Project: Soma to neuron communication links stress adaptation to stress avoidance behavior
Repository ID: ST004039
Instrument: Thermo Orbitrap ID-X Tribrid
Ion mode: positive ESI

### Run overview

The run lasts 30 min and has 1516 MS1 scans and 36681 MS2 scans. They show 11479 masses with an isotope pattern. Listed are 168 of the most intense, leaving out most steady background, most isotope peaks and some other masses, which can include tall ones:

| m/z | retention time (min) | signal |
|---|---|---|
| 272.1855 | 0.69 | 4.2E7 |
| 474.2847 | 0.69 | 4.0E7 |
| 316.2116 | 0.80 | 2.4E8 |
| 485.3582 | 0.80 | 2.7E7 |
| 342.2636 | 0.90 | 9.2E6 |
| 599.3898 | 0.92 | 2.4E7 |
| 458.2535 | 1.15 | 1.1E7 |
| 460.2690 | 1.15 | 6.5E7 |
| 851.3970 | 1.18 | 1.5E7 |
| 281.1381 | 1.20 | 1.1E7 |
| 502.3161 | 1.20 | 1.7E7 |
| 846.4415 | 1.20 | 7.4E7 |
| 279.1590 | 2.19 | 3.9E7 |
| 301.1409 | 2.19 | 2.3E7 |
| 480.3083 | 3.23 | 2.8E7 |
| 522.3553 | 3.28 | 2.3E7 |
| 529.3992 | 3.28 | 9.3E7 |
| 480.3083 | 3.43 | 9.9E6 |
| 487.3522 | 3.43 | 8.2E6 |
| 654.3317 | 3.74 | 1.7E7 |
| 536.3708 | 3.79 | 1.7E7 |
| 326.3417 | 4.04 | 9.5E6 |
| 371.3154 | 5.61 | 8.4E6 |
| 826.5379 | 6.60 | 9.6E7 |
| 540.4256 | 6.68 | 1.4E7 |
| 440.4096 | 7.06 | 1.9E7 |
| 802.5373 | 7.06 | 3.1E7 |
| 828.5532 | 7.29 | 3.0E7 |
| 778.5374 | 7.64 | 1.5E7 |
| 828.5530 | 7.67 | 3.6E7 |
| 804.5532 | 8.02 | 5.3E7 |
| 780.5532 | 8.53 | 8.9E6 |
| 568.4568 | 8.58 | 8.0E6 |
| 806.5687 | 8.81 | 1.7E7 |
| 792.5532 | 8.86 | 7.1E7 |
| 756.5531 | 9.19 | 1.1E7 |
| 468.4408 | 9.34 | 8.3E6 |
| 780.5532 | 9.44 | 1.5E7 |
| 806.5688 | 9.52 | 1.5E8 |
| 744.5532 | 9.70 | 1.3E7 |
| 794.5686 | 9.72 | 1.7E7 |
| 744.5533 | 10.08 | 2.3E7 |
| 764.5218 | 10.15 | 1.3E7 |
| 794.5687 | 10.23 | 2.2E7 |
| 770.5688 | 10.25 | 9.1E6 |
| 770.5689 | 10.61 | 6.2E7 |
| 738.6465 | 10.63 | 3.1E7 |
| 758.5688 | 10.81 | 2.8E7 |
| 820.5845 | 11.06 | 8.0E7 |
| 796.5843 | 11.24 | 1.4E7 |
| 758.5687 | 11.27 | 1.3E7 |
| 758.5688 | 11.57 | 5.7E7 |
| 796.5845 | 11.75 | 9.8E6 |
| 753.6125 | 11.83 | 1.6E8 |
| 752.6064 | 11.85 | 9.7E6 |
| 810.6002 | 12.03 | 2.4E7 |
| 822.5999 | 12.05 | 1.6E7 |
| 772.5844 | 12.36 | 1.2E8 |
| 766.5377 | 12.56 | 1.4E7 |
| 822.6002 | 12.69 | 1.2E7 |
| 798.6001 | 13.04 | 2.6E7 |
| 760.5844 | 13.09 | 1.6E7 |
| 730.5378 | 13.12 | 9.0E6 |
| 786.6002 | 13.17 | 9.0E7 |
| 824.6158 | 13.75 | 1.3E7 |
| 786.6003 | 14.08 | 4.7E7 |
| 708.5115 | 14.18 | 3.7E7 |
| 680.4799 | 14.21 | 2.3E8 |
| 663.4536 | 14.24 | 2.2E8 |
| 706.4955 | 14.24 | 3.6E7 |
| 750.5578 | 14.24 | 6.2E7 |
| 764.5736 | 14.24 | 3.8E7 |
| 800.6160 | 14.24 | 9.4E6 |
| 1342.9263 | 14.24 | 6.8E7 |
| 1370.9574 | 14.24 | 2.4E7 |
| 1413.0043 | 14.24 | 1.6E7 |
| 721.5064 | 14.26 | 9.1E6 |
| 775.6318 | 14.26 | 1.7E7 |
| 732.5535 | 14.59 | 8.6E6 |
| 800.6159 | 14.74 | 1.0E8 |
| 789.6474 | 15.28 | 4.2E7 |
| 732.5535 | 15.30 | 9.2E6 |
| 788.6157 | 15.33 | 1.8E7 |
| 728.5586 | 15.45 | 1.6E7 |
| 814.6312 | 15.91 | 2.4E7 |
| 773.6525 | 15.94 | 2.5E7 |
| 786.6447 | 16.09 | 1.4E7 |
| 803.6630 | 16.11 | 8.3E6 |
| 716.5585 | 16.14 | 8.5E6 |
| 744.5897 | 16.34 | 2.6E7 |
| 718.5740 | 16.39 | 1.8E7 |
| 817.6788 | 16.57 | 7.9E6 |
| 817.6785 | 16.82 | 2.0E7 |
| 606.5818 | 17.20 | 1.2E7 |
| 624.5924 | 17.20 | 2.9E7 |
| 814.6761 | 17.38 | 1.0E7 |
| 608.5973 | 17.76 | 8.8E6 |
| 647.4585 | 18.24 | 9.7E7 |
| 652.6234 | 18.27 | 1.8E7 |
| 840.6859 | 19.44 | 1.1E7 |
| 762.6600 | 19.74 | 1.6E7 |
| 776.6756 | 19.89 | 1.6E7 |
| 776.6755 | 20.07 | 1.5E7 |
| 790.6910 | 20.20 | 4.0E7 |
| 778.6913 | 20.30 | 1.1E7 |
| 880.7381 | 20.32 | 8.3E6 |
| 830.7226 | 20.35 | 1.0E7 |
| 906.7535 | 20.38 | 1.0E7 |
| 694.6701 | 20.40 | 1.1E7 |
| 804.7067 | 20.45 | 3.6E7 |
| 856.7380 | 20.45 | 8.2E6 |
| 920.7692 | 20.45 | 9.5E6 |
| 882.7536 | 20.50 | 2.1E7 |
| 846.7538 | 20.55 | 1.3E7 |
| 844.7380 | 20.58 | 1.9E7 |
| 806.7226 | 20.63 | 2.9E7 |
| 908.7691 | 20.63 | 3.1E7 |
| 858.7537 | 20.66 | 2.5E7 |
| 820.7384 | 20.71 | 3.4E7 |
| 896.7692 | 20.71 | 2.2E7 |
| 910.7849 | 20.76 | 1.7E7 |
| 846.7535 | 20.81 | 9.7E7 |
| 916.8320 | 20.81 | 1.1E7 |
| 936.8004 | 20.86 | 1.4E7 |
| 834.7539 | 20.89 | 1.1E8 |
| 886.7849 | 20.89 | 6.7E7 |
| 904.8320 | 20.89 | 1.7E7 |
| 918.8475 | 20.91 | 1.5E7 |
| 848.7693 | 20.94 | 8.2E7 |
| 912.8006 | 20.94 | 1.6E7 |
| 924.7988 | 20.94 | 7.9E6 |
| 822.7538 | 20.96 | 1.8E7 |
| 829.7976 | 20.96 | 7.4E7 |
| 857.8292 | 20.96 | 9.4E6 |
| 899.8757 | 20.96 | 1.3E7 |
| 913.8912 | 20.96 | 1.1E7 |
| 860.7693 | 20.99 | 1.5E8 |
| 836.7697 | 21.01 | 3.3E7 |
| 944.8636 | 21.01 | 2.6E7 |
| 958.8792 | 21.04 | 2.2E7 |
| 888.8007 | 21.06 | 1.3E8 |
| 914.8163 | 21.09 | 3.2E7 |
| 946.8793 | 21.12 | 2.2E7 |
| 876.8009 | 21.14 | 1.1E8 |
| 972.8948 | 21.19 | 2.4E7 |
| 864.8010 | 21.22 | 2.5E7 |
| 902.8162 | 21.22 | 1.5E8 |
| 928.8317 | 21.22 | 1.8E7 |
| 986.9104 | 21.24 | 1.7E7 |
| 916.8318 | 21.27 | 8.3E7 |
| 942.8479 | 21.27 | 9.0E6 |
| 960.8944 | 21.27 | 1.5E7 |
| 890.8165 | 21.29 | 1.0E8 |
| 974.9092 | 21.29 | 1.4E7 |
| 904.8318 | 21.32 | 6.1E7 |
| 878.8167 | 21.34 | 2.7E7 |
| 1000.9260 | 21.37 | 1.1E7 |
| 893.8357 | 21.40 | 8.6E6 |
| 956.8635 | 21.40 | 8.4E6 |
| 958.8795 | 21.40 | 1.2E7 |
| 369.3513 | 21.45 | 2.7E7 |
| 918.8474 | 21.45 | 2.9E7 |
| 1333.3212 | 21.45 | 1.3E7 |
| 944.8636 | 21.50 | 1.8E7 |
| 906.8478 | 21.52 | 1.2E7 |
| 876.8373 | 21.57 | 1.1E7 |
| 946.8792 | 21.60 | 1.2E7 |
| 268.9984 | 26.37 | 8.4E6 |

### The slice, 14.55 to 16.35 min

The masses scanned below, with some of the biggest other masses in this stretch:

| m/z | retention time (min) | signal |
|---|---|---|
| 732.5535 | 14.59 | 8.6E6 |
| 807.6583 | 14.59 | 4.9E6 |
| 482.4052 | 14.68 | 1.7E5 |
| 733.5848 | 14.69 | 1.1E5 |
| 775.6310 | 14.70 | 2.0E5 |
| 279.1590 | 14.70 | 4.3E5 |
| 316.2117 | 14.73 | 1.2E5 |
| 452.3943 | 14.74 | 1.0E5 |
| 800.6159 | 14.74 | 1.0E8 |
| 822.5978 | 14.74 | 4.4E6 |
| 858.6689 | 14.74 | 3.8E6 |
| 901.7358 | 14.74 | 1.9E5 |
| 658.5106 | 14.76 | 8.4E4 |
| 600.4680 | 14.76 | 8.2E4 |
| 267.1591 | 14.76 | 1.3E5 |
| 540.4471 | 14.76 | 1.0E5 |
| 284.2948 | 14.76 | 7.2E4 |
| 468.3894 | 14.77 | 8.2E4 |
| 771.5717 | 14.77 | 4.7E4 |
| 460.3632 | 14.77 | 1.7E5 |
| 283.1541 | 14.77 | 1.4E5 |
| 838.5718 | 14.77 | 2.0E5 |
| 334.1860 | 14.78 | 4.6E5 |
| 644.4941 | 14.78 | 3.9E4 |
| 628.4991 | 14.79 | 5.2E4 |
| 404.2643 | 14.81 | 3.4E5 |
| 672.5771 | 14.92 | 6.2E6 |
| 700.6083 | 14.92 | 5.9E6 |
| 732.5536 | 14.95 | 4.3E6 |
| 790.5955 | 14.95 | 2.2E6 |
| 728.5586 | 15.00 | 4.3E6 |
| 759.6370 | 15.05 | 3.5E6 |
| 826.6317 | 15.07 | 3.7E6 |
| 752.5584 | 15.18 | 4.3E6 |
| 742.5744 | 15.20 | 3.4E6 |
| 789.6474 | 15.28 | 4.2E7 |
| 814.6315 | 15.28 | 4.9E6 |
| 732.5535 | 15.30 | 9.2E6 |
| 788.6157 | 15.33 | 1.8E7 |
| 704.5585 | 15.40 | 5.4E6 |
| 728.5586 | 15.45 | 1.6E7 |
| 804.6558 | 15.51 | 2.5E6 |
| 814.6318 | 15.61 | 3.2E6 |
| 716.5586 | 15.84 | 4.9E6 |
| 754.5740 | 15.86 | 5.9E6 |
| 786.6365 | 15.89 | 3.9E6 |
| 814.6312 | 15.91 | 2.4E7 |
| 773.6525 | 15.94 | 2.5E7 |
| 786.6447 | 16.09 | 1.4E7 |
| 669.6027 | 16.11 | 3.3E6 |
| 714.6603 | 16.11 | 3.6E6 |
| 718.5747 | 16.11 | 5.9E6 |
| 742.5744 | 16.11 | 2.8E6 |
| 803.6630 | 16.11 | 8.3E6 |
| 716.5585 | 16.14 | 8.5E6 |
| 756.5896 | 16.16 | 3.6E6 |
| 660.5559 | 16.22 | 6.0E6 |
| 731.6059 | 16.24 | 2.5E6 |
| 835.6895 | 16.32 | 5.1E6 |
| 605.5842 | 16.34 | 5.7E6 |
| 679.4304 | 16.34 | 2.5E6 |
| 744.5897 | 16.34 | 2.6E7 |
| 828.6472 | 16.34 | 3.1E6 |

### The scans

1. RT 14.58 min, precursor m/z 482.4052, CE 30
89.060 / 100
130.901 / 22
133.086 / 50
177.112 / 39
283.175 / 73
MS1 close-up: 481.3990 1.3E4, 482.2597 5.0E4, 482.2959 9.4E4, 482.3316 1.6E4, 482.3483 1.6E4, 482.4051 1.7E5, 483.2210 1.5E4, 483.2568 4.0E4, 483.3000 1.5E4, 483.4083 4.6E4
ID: [M+NH4]+ of C25H52O7; a weak lead is CCCCCCCCCCCCCOCCOCCOCCOCCOCCOCCO or something close to it. Class: Organooxygen compounds. The spectrum may be mixed.
Assigned peaks:
  283.175 = C12H27O7+
Possible structures for C25H52O7 [M+NH4]+ (probability):
  CCCCCCCCCCCCCOCCOCCOCCOCCOCCOCCO 0.45
  none of these 0.55

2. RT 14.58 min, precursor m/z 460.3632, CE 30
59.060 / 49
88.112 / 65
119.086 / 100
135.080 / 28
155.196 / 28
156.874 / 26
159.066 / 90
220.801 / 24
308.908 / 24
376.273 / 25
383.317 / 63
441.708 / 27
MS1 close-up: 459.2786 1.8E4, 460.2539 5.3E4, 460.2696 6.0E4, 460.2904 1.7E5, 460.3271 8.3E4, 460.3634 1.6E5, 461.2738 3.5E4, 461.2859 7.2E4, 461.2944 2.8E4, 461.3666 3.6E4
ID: The ion is C25H50NO6+. This scan alone may not settle the call. The spectrum may be mixed.
Assigned peaks:
  159.066 = C7H11O4+
  135.080 = C9H11O+
  119.086 = C9H11+

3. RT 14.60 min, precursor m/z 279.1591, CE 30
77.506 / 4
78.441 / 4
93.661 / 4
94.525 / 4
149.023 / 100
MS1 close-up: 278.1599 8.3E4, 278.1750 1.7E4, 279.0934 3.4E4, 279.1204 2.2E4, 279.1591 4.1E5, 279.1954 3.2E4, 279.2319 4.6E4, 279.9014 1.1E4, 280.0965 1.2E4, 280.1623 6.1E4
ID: The ion is C16H23O4+. This scan alone may not settle the call.
Assigned peaks:
  149.023 = C8H5O3+
Possible structures for C16H22O4 [M+H]+ (probability):
  Dibutyl phthalate, CCCCOC(=O)c1ccccc1C(=O)OCCCC 0.29
  Diisobutyl phthalate, CC(C)COC(=O)c1ccccc1C(=O)OCC(C)C 0.07
  Octyl hydrogen phthalate, CCCCCCCCOC(=O)c1ccccc1C(=O)O 0.05
  none of these 0.59

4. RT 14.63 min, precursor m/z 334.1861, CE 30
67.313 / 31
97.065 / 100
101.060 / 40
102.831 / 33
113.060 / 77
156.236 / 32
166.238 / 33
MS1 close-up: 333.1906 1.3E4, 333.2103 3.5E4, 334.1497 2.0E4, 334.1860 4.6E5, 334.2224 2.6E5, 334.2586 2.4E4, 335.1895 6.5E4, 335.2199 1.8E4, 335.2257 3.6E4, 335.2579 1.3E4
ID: Best ion formula, uncertain: C15H28NO7+.
Assigned peaks:
  113.060 = C6H9O2+
  101.060 = C5H9O2+
  97.065 = C6H9O+

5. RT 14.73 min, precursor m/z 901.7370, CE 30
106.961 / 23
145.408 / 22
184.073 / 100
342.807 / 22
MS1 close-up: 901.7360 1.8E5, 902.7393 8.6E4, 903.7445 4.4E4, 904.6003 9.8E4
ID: Best ion formula, uncertain: C51H102N2O8P+.
Assigned peaks:
  184.073 = C5H15NO4P+

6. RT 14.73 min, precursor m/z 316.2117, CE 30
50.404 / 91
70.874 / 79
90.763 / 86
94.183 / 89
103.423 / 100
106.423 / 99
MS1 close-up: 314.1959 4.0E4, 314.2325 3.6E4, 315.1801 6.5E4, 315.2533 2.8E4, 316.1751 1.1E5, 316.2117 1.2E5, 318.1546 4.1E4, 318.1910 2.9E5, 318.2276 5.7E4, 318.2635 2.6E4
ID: Best ion formula, uncertain: C16H30NO5+. This scan alone may not settle the call. Some main peaks are unassigned, so the spectrum may be mixed.

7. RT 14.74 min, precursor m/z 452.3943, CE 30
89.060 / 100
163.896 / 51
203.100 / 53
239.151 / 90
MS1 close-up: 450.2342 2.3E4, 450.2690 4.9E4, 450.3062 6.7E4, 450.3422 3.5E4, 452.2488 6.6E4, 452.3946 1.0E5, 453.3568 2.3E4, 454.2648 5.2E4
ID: Best ion formula, uncertain: C24H54NO6+. This scan alone may not settle the call.

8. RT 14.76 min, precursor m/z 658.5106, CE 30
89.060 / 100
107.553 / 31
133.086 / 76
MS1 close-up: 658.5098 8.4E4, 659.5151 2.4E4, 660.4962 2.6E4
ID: Best ion formula, uncertain: C33H72NO11+.
Assigned peaks:
  133.086 = C6H13O3+
  89.060 = C4H9O2+

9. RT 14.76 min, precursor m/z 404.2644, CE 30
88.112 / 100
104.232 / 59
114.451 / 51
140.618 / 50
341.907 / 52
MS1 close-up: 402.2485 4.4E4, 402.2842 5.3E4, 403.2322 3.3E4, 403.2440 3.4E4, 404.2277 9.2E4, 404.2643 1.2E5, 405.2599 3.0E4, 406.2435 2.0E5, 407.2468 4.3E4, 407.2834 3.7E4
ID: Best ion formula, uncertain: C20H38NO7+. This scan alone may not settle the call. Some main peaks are unassigned, so the spectrum may be mixed.

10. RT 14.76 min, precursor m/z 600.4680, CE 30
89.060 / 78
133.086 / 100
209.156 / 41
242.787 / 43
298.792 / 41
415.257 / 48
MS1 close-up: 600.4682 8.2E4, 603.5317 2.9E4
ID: [M+NH4]+ of C30H62O10; a weak lead is Polidocanol, CCCCCCCCCCCCOCCOCCOCCOCCOCCOCCOCCOCCOCCO or something close to it. This scan alone may not settle the call.
Assigned peaks:
  133.086 = C6H13O3+
  89.060 = C4H9O2+
Possible structures for C30H62O10 [M+NH4]+ (probability):
  Polidocanol, CCCCCCCCCCCCOCCOCCOCCOCCOCCOCCOCCOCCOCCO 0.29
  CCCCCCCOCCOCCOCCOCCOCCOCCOCCOCCOCCOCCCCC 0.05
  CCCCCCOCCOCCOCCOCCOCCOCCOCCOCCOCCOCCCCCC 0.05
  none of these 0.61

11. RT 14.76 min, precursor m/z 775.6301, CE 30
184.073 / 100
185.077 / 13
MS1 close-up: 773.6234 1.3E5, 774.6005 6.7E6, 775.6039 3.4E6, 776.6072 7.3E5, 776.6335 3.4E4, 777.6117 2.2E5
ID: Likely the lipid SM 38:1;O3 (C43H88N2O7P, [M]+). The spectrum may be mixed.
Assigned peaks:
  184.073 = C5H15NO4P+

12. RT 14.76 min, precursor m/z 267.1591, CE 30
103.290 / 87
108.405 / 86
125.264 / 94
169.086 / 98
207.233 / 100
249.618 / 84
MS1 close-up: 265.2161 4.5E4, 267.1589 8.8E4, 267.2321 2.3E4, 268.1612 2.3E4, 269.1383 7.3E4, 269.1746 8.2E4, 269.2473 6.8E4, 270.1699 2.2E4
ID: Best ion formula, uncertain: C15H23O4+. This scan alone may not settle the call. Some main peaks are unassigned, so the spectrum may be mixed.

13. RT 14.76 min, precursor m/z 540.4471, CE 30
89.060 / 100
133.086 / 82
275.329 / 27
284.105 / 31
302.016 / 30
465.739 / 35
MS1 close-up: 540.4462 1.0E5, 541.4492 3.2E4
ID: Best ion formula, uncertain: C28H62NO8+.
Possible structures for C28H58O8 [M+NH4]+ (probability):
  CCCCCCCCCCCCCCOCCOCCOCCOCCOCCOCCOCCO 0.22
  none of these 0.78

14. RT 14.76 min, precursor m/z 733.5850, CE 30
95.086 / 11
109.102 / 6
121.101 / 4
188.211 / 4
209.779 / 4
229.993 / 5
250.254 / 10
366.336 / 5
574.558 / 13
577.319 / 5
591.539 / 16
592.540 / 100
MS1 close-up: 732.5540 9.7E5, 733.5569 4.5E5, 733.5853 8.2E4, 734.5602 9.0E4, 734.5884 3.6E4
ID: Best ion formula, uncertain: C40H82N2O7P+. The spectrum may be mixed.
Assigned peaks:
  592.540 = C34H75NO4P+
  366.336 = C23H44NO2+
  121.101 = C9H13+
  109.102 = C8H13+
  95.086 = C7H11+

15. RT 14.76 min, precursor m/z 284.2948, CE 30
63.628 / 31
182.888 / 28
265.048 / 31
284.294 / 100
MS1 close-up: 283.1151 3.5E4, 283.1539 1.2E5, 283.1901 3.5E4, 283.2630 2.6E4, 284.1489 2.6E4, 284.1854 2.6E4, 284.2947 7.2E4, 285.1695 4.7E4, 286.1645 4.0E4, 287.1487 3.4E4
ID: Best ion formula, uncertain: C18H38NO+. This scan alone may not settle the call.

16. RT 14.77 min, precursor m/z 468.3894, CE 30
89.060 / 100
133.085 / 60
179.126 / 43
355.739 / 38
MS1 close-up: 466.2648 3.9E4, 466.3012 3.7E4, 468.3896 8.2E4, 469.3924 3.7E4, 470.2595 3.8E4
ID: Best ion formula, uncertain: C24H54NO7+.
Possible structures for C24H50O7 [M+NH4]+ (probability):
  Hexaethylene glycol monododecyl ether, CCCCCCCCCCCCOCCOCCOCCOCCOCCOCCO 0.26
  none of these 0.74

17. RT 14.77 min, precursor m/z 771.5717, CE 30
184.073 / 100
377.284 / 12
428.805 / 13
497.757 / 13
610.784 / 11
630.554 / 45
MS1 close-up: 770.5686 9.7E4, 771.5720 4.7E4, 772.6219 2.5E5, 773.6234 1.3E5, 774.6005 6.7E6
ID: Best ion formula, uncertain: C43H81NO8P+. What was isolated is the M+1 isotope of that ion.

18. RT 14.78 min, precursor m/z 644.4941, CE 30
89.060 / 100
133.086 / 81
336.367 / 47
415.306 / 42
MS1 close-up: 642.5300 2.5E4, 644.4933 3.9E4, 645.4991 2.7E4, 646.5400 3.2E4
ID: [M+NH4]+ of C32H66O11; a weak lead is CCCCCCCCCCCCOCCOCCOCCOCCOCCOCCOCCOCCOCCOCCO or something close to it. Class: Organooxygen compounds.
Assigned peaks:
  133.086 = C6H13O3+
  89.060 = C4H9O2+

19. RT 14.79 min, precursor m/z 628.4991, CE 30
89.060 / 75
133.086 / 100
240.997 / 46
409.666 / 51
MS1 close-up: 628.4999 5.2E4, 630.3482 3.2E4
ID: Likely formula C32H66O10 ([M+NH4]+, ion C32H70NO10+).
Assigned peaks:
  133.086 = C6H13O3+
  89.060 = C4H9O2+
Possible structures for C32H66O10 [M+NH4]+ (probability):
  CCCCCCCCCCCCCCOCCOCCOCCOCCOCCOCCOCCOCCOCCO 0.26
  CCCCCCCCOCCOCCOCCOCCOCCOCCOCCOCCOCCOCCCCCC 0.07
  CCCCCCCOCCOCCOCCOCCOCCOCCOCCOCCOCCOCCCCCCC 0.06
  CCCCCCCCCCCCOCCCCOCCOCCOCCOCCOCCOCCOCCOCCO 0.03
  none of these 0.58

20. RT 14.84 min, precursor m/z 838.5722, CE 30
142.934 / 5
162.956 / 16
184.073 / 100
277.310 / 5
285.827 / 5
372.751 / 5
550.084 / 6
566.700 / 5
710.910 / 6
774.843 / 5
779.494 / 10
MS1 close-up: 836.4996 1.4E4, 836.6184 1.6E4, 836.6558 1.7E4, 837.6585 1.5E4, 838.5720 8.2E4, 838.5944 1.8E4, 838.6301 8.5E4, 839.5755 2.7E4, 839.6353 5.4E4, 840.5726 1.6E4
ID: Best ion formula, uncertain: C45H86KNO8P+.
Assigned peaks:
  162.956 = C2H5KO4P+

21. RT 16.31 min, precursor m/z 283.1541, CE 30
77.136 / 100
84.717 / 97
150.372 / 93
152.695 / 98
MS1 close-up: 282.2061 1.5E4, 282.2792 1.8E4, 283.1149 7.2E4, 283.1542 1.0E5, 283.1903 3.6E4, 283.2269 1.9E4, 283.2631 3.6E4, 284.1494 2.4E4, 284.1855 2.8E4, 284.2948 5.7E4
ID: Best ion formula, uncertain: C15H23O5+. Another ion of the same compound would help confirm this. Some main peaks are unassigned, so the spectrum may be mixed. The spectrum may be mixed.

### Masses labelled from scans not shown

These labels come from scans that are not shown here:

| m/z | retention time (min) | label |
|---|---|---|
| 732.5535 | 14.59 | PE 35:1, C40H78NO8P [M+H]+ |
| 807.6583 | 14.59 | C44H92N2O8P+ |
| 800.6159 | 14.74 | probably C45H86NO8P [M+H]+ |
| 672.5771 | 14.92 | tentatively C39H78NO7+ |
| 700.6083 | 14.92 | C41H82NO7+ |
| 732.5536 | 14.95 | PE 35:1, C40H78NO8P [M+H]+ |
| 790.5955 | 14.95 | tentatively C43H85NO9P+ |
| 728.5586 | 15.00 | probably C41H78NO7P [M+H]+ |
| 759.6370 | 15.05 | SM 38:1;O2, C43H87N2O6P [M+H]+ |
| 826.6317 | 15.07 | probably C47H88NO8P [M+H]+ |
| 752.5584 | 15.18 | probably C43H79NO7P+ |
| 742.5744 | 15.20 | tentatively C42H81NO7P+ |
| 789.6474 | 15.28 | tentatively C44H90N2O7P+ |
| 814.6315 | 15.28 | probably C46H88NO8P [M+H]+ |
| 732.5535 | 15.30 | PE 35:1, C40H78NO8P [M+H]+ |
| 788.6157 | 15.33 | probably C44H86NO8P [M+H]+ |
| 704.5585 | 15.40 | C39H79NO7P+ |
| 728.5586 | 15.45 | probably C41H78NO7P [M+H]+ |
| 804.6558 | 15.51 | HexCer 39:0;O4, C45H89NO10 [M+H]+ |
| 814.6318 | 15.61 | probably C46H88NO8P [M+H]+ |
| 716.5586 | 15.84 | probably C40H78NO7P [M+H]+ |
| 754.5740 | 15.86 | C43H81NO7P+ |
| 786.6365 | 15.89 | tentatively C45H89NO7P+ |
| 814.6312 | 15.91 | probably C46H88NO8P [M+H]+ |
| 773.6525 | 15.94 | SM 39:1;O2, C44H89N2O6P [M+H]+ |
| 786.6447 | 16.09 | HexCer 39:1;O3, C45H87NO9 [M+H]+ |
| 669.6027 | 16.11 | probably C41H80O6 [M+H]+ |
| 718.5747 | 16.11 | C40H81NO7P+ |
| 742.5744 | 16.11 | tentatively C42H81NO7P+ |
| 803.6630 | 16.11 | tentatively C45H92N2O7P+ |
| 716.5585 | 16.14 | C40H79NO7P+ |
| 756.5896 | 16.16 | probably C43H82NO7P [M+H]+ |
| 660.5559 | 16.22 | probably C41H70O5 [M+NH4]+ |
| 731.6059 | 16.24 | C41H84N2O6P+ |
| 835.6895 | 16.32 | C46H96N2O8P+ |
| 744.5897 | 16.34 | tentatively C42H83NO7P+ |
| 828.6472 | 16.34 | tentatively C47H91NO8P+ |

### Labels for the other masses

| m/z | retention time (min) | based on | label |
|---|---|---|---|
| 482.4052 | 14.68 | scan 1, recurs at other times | tentatively CCCCCCCCCCCCCOCCOCCOCCOCCOCCOCCO or an isomer, C25H52O7 [M+NH4]+ (the spectrum may be mixed), usually a lab contaminant (perhaps background, or a peak's tail) |
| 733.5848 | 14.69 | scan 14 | tentatively C40H82N2O7P+ (the spectrum may be mixed) |
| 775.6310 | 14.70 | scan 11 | likely SM 38:1;O3, C43H88N2O7P [M]+ (the spectrum may be mixed) |
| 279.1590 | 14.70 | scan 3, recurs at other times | probably C16H23O4+ (perhaps background, or a peak's tail) |
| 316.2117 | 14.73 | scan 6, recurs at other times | tentatively C16H30NO5+ (the spectrum may be mixed) (perhaps background, or a peak's tail) |
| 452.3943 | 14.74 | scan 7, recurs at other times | tentatively C24H54NO6+ (perhaps background, or a peak's tail) |
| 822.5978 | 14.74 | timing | probably [M+Na]+ of the molecule that gives 800.6159 (C45H86NO8P) |
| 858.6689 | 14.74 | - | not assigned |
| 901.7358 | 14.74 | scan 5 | tentatively C51H102N2O8P+ |
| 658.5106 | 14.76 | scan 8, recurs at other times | tentatively C33H72NO11+ (perhaps background, or a peak's tail) |
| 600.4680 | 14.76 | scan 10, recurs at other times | tentatively Polidocanol or an isomer, C30H62O10 [M+NH4]+, usually a lab contaminant (perhaps background, or a peak's tail) |
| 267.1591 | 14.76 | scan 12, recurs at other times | tentatively C15H23O4+ (the spectrum may be mixed) (perhaps background, or a peak's tail) |
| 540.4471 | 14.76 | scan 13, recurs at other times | tentatively C28H62NO8+ (perhaps background, or a peak's tail) |
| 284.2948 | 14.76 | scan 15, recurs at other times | tentatively C18H38NO+ (perhaps background, or a peak's tail) |
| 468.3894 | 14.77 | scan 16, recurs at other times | tentatively C24H54NO7+ (perhaps background, or a peak's tail) |
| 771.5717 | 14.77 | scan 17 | perhaps an isotope peak of C43H81NO8P+ |
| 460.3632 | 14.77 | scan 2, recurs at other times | probably C25H50NO6+ (the spectrum may be mixed) (perhaps background, or a peak's tail) |
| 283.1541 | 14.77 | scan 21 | tentatively C15H23O5+ (the spectrum may be mixed) |
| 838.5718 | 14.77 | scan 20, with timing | probably [M+K]+ of the molecule that gives 800.6159 (C45H86NO8P) |
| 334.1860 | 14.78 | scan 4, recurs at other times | tentatively C15H28NO7+ (perhaps background, or a peak's tail) |
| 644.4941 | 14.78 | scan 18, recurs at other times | tentatively CCCCCCCCCCCCOCCOCCOCCOCCOCCOCCOCCOCCOCCOCCO or an isomer, C32H66O11 [M+NH4]+, usually a lab contaminant (perhaps background, or a peak's tail) |
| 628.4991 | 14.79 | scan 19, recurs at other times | probably C32H66O10 [M+NH4]+ (perhaps background, or a peak's tail) |
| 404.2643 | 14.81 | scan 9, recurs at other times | tentatively C20H38NO7+ (the spectrum may be mixed) (perhaps background, or a peak's tail) |
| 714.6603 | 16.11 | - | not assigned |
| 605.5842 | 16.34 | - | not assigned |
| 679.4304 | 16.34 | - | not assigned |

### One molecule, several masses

- At 14.74 min, 3 masses probably come from one molecule, C45H86NO8P: 800.6159 [M+H]+, 822.5978 [M+Na]+ and 838.5718 [M+K]+.